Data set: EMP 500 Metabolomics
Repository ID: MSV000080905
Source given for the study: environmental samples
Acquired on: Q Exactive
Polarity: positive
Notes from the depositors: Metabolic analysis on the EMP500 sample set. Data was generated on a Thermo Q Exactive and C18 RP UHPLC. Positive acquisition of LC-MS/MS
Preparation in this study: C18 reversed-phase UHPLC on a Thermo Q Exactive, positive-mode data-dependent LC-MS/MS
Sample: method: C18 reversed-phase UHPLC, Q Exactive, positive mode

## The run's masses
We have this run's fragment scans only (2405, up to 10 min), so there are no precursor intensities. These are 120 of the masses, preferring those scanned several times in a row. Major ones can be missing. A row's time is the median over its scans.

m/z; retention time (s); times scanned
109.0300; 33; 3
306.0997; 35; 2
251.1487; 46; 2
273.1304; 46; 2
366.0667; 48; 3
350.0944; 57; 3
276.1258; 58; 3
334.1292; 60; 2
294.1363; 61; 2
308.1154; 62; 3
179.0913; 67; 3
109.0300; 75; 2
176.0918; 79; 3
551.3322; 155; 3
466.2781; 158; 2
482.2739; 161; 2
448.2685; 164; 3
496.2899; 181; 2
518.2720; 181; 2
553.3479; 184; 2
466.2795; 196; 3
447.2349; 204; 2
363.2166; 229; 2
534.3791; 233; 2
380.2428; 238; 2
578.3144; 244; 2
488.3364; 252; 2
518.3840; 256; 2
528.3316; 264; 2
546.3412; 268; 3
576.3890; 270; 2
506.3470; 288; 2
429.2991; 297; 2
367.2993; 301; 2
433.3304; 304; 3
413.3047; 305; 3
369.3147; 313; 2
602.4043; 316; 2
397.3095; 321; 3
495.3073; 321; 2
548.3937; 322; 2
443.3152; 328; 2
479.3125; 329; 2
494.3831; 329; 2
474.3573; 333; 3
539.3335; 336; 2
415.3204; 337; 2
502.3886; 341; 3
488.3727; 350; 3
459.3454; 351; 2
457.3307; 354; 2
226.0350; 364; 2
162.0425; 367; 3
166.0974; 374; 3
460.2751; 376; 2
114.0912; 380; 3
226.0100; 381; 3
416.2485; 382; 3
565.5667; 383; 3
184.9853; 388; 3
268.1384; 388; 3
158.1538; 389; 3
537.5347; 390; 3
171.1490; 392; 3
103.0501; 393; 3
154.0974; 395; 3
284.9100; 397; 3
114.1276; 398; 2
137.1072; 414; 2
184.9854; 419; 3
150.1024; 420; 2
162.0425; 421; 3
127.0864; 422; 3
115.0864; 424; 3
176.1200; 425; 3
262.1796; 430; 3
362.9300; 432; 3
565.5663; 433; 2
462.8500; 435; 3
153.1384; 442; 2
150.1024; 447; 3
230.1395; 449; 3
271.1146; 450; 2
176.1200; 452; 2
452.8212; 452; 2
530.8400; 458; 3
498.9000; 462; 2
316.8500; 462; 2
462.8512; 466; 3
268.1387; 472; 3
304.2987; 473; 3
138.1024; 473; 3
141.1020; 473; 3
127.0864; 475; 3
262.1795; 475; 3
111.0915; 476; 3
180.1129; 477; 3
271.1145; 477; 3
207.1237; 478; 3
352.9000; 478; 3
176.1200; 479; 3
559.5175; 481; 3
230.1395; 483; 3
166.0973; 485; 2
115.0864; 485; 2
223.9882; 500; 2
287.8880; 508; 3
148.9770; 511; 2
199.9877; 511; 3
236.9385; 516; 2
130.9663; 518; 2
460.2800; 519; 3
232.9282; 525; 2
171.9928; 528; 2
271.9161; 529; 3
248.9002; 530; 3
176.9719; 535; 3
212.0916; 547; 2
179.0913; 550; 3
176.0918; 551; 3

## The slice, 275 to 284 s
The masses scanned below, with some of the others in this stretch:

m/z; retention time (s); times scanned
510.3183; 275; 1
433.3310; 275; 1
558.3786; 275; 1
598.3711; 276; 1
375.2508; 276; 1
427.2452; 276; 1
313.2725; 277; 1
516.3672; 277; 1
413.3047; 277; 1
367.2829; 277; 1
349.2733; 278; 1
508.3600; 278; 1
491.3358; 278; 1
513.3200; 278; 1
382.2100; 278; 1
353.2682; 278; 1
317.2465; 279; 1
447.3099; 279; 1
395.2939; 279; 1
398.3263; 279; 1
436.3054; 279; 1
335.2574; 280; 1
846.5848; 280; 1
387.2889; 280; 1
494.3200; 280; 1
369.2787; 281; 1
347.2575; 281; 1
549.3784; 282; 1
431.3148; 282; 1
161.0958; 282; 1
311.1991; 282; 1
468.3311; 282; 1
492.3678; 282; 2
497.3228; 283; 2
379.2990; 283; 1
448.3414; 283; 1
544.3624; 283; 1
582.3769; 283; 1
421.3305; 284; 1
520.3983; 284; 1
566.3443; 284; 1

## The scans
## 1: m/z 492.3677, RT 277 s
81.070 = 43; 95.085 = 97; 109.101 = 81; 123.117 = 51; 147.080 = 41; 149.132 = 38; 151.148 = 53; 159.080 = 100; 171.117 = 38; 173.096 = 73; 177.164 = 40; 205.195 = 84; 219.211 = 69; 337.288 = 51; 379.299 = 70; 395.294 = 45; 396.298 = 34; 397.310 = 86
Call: C29H50NO5+; most likely C29H46O5 as [M+NH4]+. No structure assigned.
Peaks:
- 81.070: C6H9+
- 95.085: C7H11+
- 109.101: C8H13+
- 123.117: C9H15+
- 147.080: C10H11O+
- 149.132: C11H17+
- 151.148: C11H19+
- 159.080: C11H11O+
- 171.117: C13H15+
- 173.096: C12H13O+
- 177.164: C13H21+
- 205.195: C15H25+
- 219.211: C16H27+
- 379.299: C27H39O+
- 395.294: C27H39O2+
- 397.310: C27H41O2+

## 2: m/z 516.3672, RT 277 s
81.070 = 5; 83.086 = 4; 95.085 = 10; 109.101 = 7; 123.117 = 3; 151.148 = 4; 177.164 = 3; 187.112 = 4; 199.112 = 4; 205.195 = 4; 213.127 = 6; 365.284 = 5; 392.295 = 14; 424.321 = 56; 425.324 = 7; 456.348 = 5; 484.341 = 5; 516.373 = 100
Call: Small ions: 151.148 C11H19+, 123.117 C9H15+, 109.101 C8H13+, 95.085 C7H11+, 83.086 C6H11+, 81.070 C6H9+.

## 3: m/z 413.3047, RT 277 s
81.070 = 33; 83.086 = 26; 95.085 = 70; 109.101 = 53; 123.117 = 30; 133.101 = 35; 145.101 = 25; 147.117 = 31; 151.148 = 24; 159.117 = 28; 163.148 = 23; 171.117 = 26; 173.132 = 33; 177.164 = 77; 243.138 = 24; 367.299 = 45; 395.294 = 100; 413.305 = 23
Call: Level 3: related to the [M+H-H2O]+ ion of alphitolic acid, C=C(C)C1CCC2(C(=O)O)CCC3(C)C(CCC4C5(C)CC(O)C(O)C(C)(C)C5CCC43C)C12, with -C3H6 (-42.0470 Da). Ion formula C27H41O3+. The formula is firmer than the structure.
Peaks:
- 81.070: C6H9+
- 95.085: C7H11+
- 109.101: C8H13+
- 123.117: C9H15+
- 133.101: C10H13+
- 145.101: C11H13+
- 147.117: C11H15+
- 151.148: C11H19+
- 159.117: C12H15+
- 163.148: C12H19+
- 171.117: C13H15+
- 173.132: C13H17+
- 177.164: C13H21+
- 367.299: C26H39O+
- 395.294: C27H39O2+
- 413.305: C27H41O3+ (precursor)

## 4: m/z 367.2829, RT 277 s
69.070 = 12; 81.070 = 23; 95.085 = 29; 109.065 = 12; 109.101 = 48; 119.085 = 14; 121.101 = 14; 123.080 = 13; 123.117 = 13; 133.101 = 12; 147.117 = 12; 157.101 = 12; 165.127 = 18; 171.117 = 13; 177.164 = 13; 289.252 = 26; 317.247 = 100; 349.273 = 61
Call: The ion is C22H39O4+.
Peaks:
- 69.070: C5H9+
- 81.070: C6H9+
- 95.085: C7H11+
- 109.065: C7H9O+
- 109.101: C8H13+
- 119.085: C9H11+
- 121.101: C9H13+
- 123.080: C8H11O+
- 123.117: C9H15+
- 133.101: C10H13+
- 147.117: C11H15+
- 157.101: C12H13+
- 165.127: C11H17O+
- 171.117: C13H15+
- 177.164: C13H21+
- 289.252: C20H33O+
- 317.247: C21H33O2+
- 349.273: C22H37O3+

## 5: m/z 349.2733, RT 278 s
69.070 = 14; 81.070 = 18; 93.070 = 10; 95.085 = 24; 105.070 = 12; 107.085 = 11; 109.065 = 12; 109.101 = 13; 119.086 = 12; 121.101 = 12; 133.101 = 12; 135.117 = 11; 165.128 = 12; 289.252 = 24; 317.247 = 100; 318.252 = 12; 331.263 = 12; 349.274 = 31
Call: The ion is C22H37O3+.
Peaks:
- 69.070: C5H9+
- 81.070: C6H9+
- 93.070: C7H9+
- 95.085: C7H11+
- 105.070: C8H9+
- 107.085: C8H11+
- 109.065: C7H9O+
- 109.101: C8H13+
- 119.086: C9H11+
- 121.101: C9H13+
- 133.101: C10H13+
- 135.117: C10H15+
- 165.128: C11H17O+
- 289.252: C20H33O+
- 317.247: C21H33O2+
- 331.263: C22H35O2+
- 349.274: C22H37O3+ (precursor)

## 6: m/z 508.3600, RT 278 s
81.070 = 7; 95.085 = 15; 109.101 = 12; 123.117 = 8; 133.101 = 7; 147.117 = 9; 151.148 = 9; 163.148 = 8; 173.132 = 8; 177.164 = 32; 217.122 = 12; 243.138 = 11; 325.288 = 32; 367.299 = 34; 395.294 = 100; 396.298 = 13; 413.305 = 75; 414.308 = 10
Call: C29H50NO6+; most likely C29H46O6 as [M+NH4]+. No structure assigned.
Peaks:
- 81.070: C6H9+
- 95.085: C7H11+
- 109.101: C8H13+
- 123.117: C9H15+
- 133.101: C10H13+
- 147.117: C11H15+
- 151.148: C11H19+
- 163.148: C12H19+
- 173.132: C13H17+
- 177.164: C13H21+
- 217.122: C14H17O2+
- 243.138: C16H19O2+
- 325.288: C24H37+
- 367.299: C26H39O+
- 395.294: C27H39O2+
- 413.305: C27H41O3+

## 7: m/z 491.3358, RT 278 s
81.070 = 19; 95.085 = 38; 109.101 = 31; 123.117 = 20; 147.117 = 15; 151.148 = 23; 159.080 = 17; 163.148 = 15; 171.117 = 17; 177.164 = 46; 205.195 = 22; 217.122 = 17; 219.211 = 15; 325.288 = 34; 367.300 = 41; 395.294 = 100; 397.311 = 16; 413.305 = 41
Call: C29H47O6+; most likely C29H46O6 as [M+H]+. No structure assigned. This ion alone may not settle the call.
Peaks:
- 81.070: C6H9+
- 95.085: C7H11+
- 109.101: C8H13+
- 123.117: C9H15+
- 147.117: C11H15+
- 151.148: C11H19+
- 159.080: C11H11O+
- 163.148: C12H19+
- 171.117: C13H15+
- 177.164: C13H21+
- 205.195: C15H25+
- 217.122: C14H17O2+
- 219.211: C16H27+
- 325.288: C24H37+
- 367.300: C26H39O+
- 395.294: C27H39O2+
- 397.311: C27H41O2+
- 413.305: C27H41O3+

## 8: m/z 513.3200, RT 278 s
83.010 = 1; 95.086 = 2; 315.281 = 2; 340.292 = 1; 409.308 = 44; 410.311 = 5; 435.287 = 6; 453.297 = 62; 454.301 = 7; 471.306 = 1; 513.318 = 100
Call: C29H46NaO6+; most likely C29H46O6 as [M+Na]+. No structure assigned.
Peaks:
- 409.308: C26H42NaO2+
- 453.297: C27H42NaO4+
- 513.318: C29H46NaO6+ (precursor)

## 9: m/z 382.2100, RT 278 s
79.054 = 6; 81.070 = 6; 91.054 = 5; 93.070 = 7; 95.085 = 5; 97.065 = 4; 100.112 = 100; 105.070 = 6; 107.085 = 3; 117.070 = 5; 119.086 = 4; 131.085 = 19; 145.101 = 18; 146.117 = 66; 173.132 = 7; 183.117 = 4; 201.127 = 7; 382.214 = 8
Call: Small ions: 173.132 C13H17+, 146.117 C7H16NO2+, 145.101 C11H13+, 131.085 C10H11+, 117.070 C9H9+, 105.070 C8H9+, 100.112 C6H14N+, 95.085 C7H11+, 93.070 C7H9+, 91.054 C7H7+, 81.070 C6H9+, 79.054 C6H7+.

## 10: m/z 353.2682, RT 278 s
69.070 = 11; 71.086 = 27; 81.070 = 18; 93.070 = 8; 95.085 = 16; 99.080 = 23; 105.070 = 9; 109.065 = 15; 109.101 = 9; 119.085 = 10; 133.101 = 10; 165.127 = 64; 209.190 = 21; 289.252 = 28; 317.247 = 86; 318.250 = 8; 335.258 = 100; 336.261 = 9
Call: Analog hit: FA 18:2;O | [M+H]+ | delta +56.0262 | +C3H4O. Likely C21H36O4, observed as [M+H]+. The scaffold is a hypothesis.
Peaks:
- 69.070: C5H9+
- 71.086: C5H11+
- 81.070: C6H9+
- 93.070: C7H9+
- 95.085: C7H11+
- 99.080: C6H11O+
- 105.070: C8H9+
- 109.101: C8H13+
- 119.085: C9H11+
- 133.101: C10H13+
- 165.127: C11H17O+
- 289.252: C20H33O+
- 317.247: C21H33O2+
- 335.258: C21H35O3+

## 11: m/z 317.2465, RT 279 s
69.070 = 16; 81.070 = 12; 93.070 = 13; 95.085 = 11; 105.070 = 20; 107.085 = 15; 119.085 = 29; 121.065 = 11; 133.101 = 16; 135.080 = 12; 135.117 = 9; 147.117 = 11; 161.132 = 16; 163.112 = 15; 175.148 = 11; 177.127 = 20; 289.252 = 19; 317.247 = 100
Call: Appears at about the same time as scan 10, and the two masses fit one molecule, C21H36O4, as [M+H]+ there and [M+H-2H2O]+ here. The ion is then C21H33O2+.
Peaks:
- 69.070: C5H9+
- 81.070: C6H9+
- 93.070: C7H9+
- 95.085: C7H11+
- 105.070: C8H9+
- 107.085: C8H11+
- 119.085: C9H11+
- 121.065: C8H9O+
- 133.101: C10H13+
- 135.080: C9H11O+
- 135.117: C10H15+
- 147.117: C11H15+
- 161.132: C12H17+
- 163.112: C11H15O+
- 175.148: C13H19+
- 177.127: C12H17O+
- 289.252: C20H33O+
- 317.247: C21H33O2+ (precursor)

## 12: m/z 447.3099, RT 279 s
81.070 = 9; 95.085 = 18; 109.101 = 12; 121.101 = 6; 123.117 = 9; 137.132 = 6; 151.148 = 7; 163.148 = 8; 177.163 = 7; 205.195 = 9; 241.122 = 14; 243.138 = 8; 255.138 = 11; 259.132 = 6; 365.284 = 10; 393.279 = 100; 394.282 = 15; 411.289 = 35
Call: C27H43O5+; most likely C27H42O5 as [M+H]+. No structure assigned.
Peaks:
- 81.070: C6H9+
- 95.085: C7H11+
- 109.101: C8H13+
- 121.101: C9H13+
- 123.117: C9H15+
- 137.132: C10H17+
- 151.148: C11H19+
- 163.148: C12H19+
- 177.163: C13H21+
- 205.195: C15H25+
- 241.122: C16H17O2+
- 243.138: C16H19O2+
- 259.132: C16H19O3+
- 365.284: C26H37O+
- 393.279: C27H37O2+
- 411.289: C27H39O3+

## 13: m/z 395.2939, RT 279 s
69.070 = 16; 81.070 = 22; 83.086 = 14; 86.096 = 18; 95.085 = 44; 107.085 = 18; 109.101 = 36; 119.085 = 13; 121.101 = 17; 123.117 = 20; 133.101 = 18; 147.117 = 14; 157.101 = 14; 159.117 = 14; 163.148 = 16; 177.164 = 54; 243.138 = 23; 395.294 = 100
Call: Small ions: 163.148 C12H19+, 159.117 C12H15+, 157.101 C12H13+, 147.117 C11H15+, 133.101 C10H13+, 123.117 C9H15+, 121.101 C9H13+, 119.085 C9H11+, 109.101 C8H13+, 107.085 C8H11+, 95.085 C7H11+, 86.096 C5H12N+, 83.086 C6H11+, 81.070 C6H9+, 69.070 C5H9+.

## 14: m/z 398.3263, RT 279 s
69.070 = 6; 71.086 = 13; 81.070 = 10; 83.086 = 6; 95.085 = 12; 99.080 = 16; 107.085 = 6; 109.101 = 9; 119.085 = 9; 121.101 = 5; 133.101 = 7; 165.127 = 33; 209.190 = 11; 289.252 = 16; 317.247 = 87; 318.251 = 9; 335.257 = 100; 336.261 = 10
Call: C23H44NO4+; most likely C23H40O4 as [M+NH4]+. No structure assigned.
Peaks:
- 69.070: C5H9+
- 71.086: C5H11+
- 81.070: C6H9+
- 83.086: C6H11+
- 95.085: C7H11+
- 99.080: C6H11O+
- 107.085: C8H11+
- 109.101: C8H13+
- 119.085: C9H11+
- 121.101: C9H13+
- 133.101: C10H13+
- 165.127: C11H17O+
- 209.190: C14H25O+
- 289.252: C20H33O+
- 317.247: C21H33O2+
- 335.257: C21H35O3+

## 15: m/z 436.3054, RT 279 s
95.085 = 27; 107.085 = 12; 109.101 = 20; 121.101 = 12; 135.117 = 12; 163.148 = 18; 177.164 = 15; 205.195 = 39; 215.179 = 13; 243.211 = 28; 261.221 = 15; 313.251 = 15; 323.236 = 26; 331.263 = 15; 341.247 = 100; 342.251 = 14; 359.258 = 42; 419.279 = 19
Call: The ion is C25H42NO5+.
Peaks:
- 95.085: C7H11+
- 107.085: C8H11+
- 109.101: C8H13+
- 121.101: C9H13+
- 135.117: C10H15+
- 163.148: C12H19+
- 177.164: C13H21+
- 205.195: C15H25+
- 215.179: C16H23+
- 243.211: C18H27+
- 261.221: C18H29O+
- 313.251: C22H33O+
- 323.236: C23H31O+
- 331.263: C22H35O2+
- 341.247: C23H33O2+
- 359.258: C23H35O3+
- 419.279: C25H39O5+

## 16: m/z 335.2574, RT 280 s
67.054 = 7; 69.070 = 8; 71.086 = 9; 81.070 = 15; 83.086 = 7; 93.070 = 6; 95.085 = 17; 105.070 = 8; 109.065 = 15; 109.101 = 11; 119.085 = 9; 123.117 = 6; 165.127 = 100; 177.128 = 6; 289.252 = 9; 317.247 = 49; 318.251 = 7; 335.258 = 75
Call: Comes out with scan 10, and the two masses fit one molecule, C21H36O4, as [M+H]+ there and [M+H-H2O]+ here. The ion is then C21H35O3+.
Peaks:
- 67.054: C5H7+
- 69.070: C5H9+
- 71.086: C5H11+
- 81.070: C6H9+
- 83.086: C6H11+
- 93.070: C7H9+
- 95.085: C7H11+
- 105.070: C8H9+
- 109.065: C7H9O+
- 109.101: C8H13+
- 119.085: C9H11+
- 123.117: C9H15+
- 165.127: C11H17O+
- 177.128: C12H17O+
- 289.252: C20H33O+
- 317.247: C21H33O2+
- 335.258: C21H35O3+ (precursor)

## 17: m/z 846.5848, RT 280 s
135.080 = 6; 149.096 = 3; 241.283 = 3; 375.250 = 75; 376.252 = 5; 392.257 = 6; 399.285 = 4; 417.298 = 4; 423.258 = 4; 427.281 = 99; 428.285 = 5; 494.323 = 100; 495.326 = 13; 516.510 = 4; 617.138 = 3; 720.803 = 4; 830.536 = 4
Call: Tentative composition C45H85NO11P+.
Peaks:
- 135.080: C9H11O+
- 427.281: C20H44O7P+
- 494.323: C24H49NO7P+

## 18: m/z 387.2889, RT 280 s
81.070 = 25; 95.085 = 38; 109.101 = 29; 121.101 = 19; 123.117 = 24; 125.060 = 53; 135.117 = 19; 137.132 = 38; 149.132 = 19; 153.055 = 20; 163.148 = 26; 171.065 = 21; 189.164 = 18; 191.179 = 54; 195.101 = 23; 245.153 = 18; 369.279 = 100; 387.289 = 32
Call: The ion is C25H39O3+.
Peaks:
- 81.070: C6H9+
- 95.085: C7H11+
- 109.101: C8H13+
- 121.101: C9H13+
- 123.117: C9H15+
- 125.060: C7H9O2+
- 135.117: C10H15+
- 137.132: C10H17+
- 149.132: C11H17+
- 153.055: C8H9O3+
- 163.148: C12H19+
- 189.164: C14H21+
- 191.179: C14H23+
- 195.101: C11H15O3+
- 245.153: C16H21O2+
- 369.279: C25H37O2+
- 387.289: C25H39O3+ (precursor)

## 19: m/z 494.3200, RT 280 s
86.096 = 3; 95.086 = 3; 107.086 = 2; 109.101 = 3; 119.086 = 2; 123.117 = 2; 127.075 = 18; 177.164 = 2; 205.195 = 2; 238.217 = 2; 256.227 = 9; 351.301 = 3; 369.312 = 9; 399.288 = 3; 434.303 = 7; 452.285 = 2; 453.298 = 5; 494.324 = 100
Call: Small ions: 127.075 C7H11O2+, 123.117 C9H15+, 119.086 C9H11+, 109.101 C8H13+, 107.086 C8H11+, 95.086 C7H11+, 86.096 C5H12N+.

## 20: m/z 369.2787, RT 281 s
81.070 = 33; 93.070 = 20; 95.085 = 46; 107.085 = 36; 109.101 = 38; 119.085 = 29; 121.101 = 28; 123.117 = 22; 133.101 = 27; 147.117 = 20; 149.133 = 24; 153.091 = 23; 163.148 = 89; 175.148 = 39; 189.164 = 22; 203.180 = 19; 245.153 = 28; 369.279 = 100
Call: The ion is C25H37O2+. Likely class: Prenol lipids.
Peaks:
- 81.070: C6H9+
- 93.070: C7H9+
- 95.085: C7H11+
- 107.085: C8H11+
- 109.101: C8H13+
- 119.085: C9H11+
- 121.101: C9H13+
- 123.117: C9H15+
- 133.101: C10H13+
- 147.117: C11H15+
- 149.133: C11H17+
- 153.091: C9H13O2+
- 163.148: C12H19+
- 175.148: C13H19+
- 189.164: C14H21+
- 203.180: C15H23+
- 245.153: C16H21O2+
- 369.279: C25H37O2+ (precursor)

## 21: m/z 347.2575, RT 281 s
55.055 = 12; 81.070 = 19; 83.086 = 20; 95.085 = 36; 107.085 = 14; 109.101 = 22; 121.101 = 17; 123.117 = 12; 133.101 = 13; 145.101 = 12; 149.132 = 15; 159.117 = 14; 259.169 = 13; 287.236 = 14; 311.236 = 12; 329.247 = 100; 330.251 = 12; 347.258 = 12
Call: The ion is C22H35O3+.
Peaks:
- 55.055: C4H7+
- 81.070: C6H9+
- 83.086: C6H11+
- 95.085: C7H11+
- 107.085: C8H11+
- 109.101: C8H13+
- 121.101: C9H13+
- 123.117: C9H15+
- 133.101: C10H13+
- 145.101: C11H13+
- 149.132: C11H17+
- 159.117: C12H15+
- 259.169: C17H23O2+
- 287.236: C20H31O+
- 311.236: C22H31O+
- 329.247: C22H33O2+
- 347.258: C22H35O3+ (precursor)

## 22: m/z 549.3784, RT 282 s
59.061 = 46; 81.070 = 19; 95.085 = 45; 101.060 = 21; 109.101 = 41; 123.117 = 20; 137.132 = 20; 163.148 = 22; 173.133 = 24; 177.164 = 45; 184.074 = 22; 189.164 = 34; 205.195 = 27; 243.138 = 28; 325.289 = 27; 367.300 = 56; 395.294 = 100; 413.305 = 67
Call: C32H53O7+; most likely C32H52O7 as [M+H]+. No structure assigned.
Peaks:
- 81.070: C6H9+
- 95.085: C7H11+
- 101.060: C5H9O2+
- 109.101: C8H13+
- 123.117: C9H15+
- 137.132: C10H17+
- 163.148: C12H19+
- 173.133: C13H17+
- 177.164: C13H21+
- 189.164: C14H21+
- 205.195: C15H25+
- 243.138: C16H19O2+
- 325.289: C24H37+
- 367.300: C26H39O+
- 413.305: C27H41O3+

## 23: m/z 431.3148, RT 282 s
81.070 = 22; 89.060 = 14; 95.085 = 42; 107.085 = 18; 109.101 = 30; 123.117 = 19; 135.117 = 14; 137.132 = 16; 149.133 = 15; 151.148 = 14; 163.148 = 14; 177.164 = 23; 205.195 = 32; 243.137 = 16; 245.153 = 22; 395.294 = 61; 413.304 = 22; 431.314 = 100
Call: C27H43O4+; most likely C27H42O4 as [M+H]+. No structure assigned.
Peaks:
- 81.070: C6H9+
- 95.085: C7H11+
- 107.085: C8H11+
- 109.101: C8H13+
- 123.117: C9H15+
- 135.117: C10H15+
- 137.132: C10H17+
- 149.133: C11H17+
- 151.148: C11H19+
- 163.148: C12H19+
- 177.164: C13H21+
- 205.195: C15H25+
- 243.137: C16H19O2+
- 245.153: C16H21O2+
- 395.294: C27H39O2+
- 413.304: C27H41O3+
- 431.314: C27H43O4+ (precursor)

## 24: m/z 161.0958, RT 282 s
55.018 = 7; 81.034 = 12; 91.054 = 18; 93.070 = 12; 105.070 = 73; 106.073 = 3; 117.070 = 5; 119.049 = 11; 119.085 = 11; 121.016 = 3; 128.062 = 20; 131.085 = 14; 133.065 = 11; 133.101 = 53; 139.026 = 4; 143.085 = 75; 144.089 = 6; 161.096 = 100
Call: The ion is C11H13O+.
Peaks:
- 55.018: C3H3O+
- 81.034: C5H5O+
- 91.054: C7H7+
- 93.070: C7H9+
- 105.070: C8H9+
- 117.070: C9H9+
- 119.049: C8H7O+
- 119.085: C9H11+
- 128.062: C10H8+•
- 131.085: C10H11+
- 133.065: C9H9O+
- 133.101: C10H13+
- 143.085: C11H11+
- 161.096: C11H13O+ (precursor)

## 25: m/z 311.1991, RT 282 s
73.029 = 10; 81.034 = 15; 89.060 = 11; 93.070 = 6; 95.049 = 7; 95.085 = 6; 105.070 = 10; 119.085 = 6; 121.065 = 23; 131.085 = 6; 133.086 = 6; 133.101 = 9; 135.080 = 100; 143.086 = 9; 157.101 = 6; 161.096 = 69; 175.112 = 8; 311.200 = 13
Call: The ion is C21H27O2+.
Peaks:
- 73.029: C3H5O2+
- 81.034: C5H5O+
- 93.070: C7H9+
- 95.049: C6H7O+
- 95.085: C7H11+
- 105.070: C8H9+
- 119.085: C9H11+
- 121.065: C8H9O+
- 131.085: C10H11+
- 133.101: C10H13+
- 135.080: C9H11O+
- 143.086: C11H11+
- 157.101: C12H13+
- 161.096: C11H13O+
- 175.112: C12H15O+
- 311.200: C21H27O2+ (precursor)

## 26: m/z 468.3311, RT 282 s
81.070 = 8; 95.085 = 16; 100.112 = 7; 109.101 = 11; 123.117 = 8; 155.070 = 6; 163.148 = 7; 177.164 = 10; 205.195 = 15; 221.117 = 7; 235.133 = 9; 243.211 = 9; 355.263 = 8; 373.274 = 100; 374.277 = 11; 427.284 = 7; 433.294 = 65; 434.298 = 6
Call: C26H46NO6+; most likely C26H42O6 as [M+NH4]+. No structure assigned.
Peaks:
- 81.070: C6H9+
- 95.085: C7H11+
- 109.101: C8H13+
- 123.117: C9H15+
- 155.070: C8H11O3+
- 163.148: C12H19+
- 177.164: C13H21+
- 205.195: C15H25+
- 221.117: C13H17O3+
- 235.133: C14H19O3+
- 243.211: C18H27+
- 355.263: C24H35O2+
- 373.274: C24H37O3+
- 433.294: C26H41O5+

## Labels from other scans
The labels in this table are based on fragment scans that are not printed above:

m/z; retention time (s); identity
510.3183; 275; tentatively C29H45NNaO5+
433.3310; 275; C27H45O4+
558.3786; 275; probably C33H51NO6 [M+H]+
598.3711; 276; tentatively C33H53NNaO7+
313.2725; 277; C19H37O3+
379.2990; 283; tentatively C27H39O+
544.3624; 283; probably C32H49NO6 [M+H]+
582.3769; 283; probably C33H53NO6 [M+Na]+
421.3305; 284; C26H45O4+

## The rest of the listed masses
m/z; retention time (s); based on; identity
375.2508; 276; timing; probably [M+Na]+ of the molecule that gives 353.2682 (C21H36O4)
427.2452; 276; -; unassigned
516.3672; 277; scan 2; unassigned
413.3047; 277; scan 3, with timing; probably [M+H-H2O]+ of the molecule that gives 431.3148 (C27H42O4)
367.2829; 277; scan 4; C22H39O4+
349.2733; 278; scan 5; C22H37O3+
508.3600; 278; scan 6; probably C29H46O6 [M+NH4]+
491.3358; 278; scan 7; probably C29H46O6 [M+H]+
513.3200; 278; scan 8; probably C29H46O6 [M+Na]+
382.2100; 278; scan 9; unassigned
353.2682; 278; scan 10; probably C21H36O4 [M+H]+
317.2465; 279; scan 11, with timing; probably [M+H-2H2O]+ of the molecule that gives 353.2682 (C21H36O4)
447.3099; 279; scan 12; probably C27H42O5 [M+H]+
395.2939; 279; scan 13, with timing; probably [M+H-2H2O]+ of the molecule that gives 431.3148 (C27H42O4)
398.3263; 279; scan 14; probably C23H40O4 [M+NH4]+
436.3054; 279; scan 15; C25H42NO5+
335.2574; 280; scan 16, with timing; probably [M+H-H2O]+ of the molecule that gives 353.2682 (C21H36O4)
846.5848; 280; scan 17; tentatively C45H85NO11P+
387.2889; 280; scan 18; C25H39O3+
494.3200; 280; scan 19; unassigned
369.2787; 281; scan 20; C25H37O2+
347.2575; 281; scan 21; C22H35O3+
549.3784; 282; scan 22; probably C32H52O7 [M+H]+
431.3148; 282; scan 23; probably C27H42O4 [M+H]+
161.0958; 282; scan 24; C11H13O+
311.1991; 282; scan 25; C21H27O2+
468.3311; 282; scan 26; probably C26H42O6 [M+NH4]+
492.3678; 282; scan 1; probably C29H46O5 [M+NH4]+
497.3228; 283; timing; probably [M+Na]+ of the molecule that gives 492.3678 (C29H46O5)
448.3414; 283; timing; probably [M+NH4]+ of the molecule that gives 431.3148 (C27H42O4)
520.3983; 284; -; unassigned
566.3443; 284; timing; probably [M+Na]+ of the molecule that gives 544.3624 (C32H49NO6)

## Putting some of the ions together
- At 278 s, 4 masses probably come from one molecule, C21H36O4: 353.2682 [M+H]+, 375.2508 [M+Na]+, 335.2574 [M+H-H2O]+ and 317.2465 [M+H-2H2O]+.
- At 282 s, 4 masses probably come from one molecule, C27H42O4: 431.3148 [M+H]+, 448.3414 [M+NH4]+, 413.3047 [M+H-H2O]+ and 395.2939 [M+H-2H2O]+.
- At 282 s, 2 masses probably come from one molecule, C29H46O5: 492.3678 [M+NH4]+ and 497.3228 [M+Na]+.
- At 283 s, 2 masses probably come from one molecule, C32H49NO6: 544.3624 [M+H]+ and 566.3443 [M+Na]+.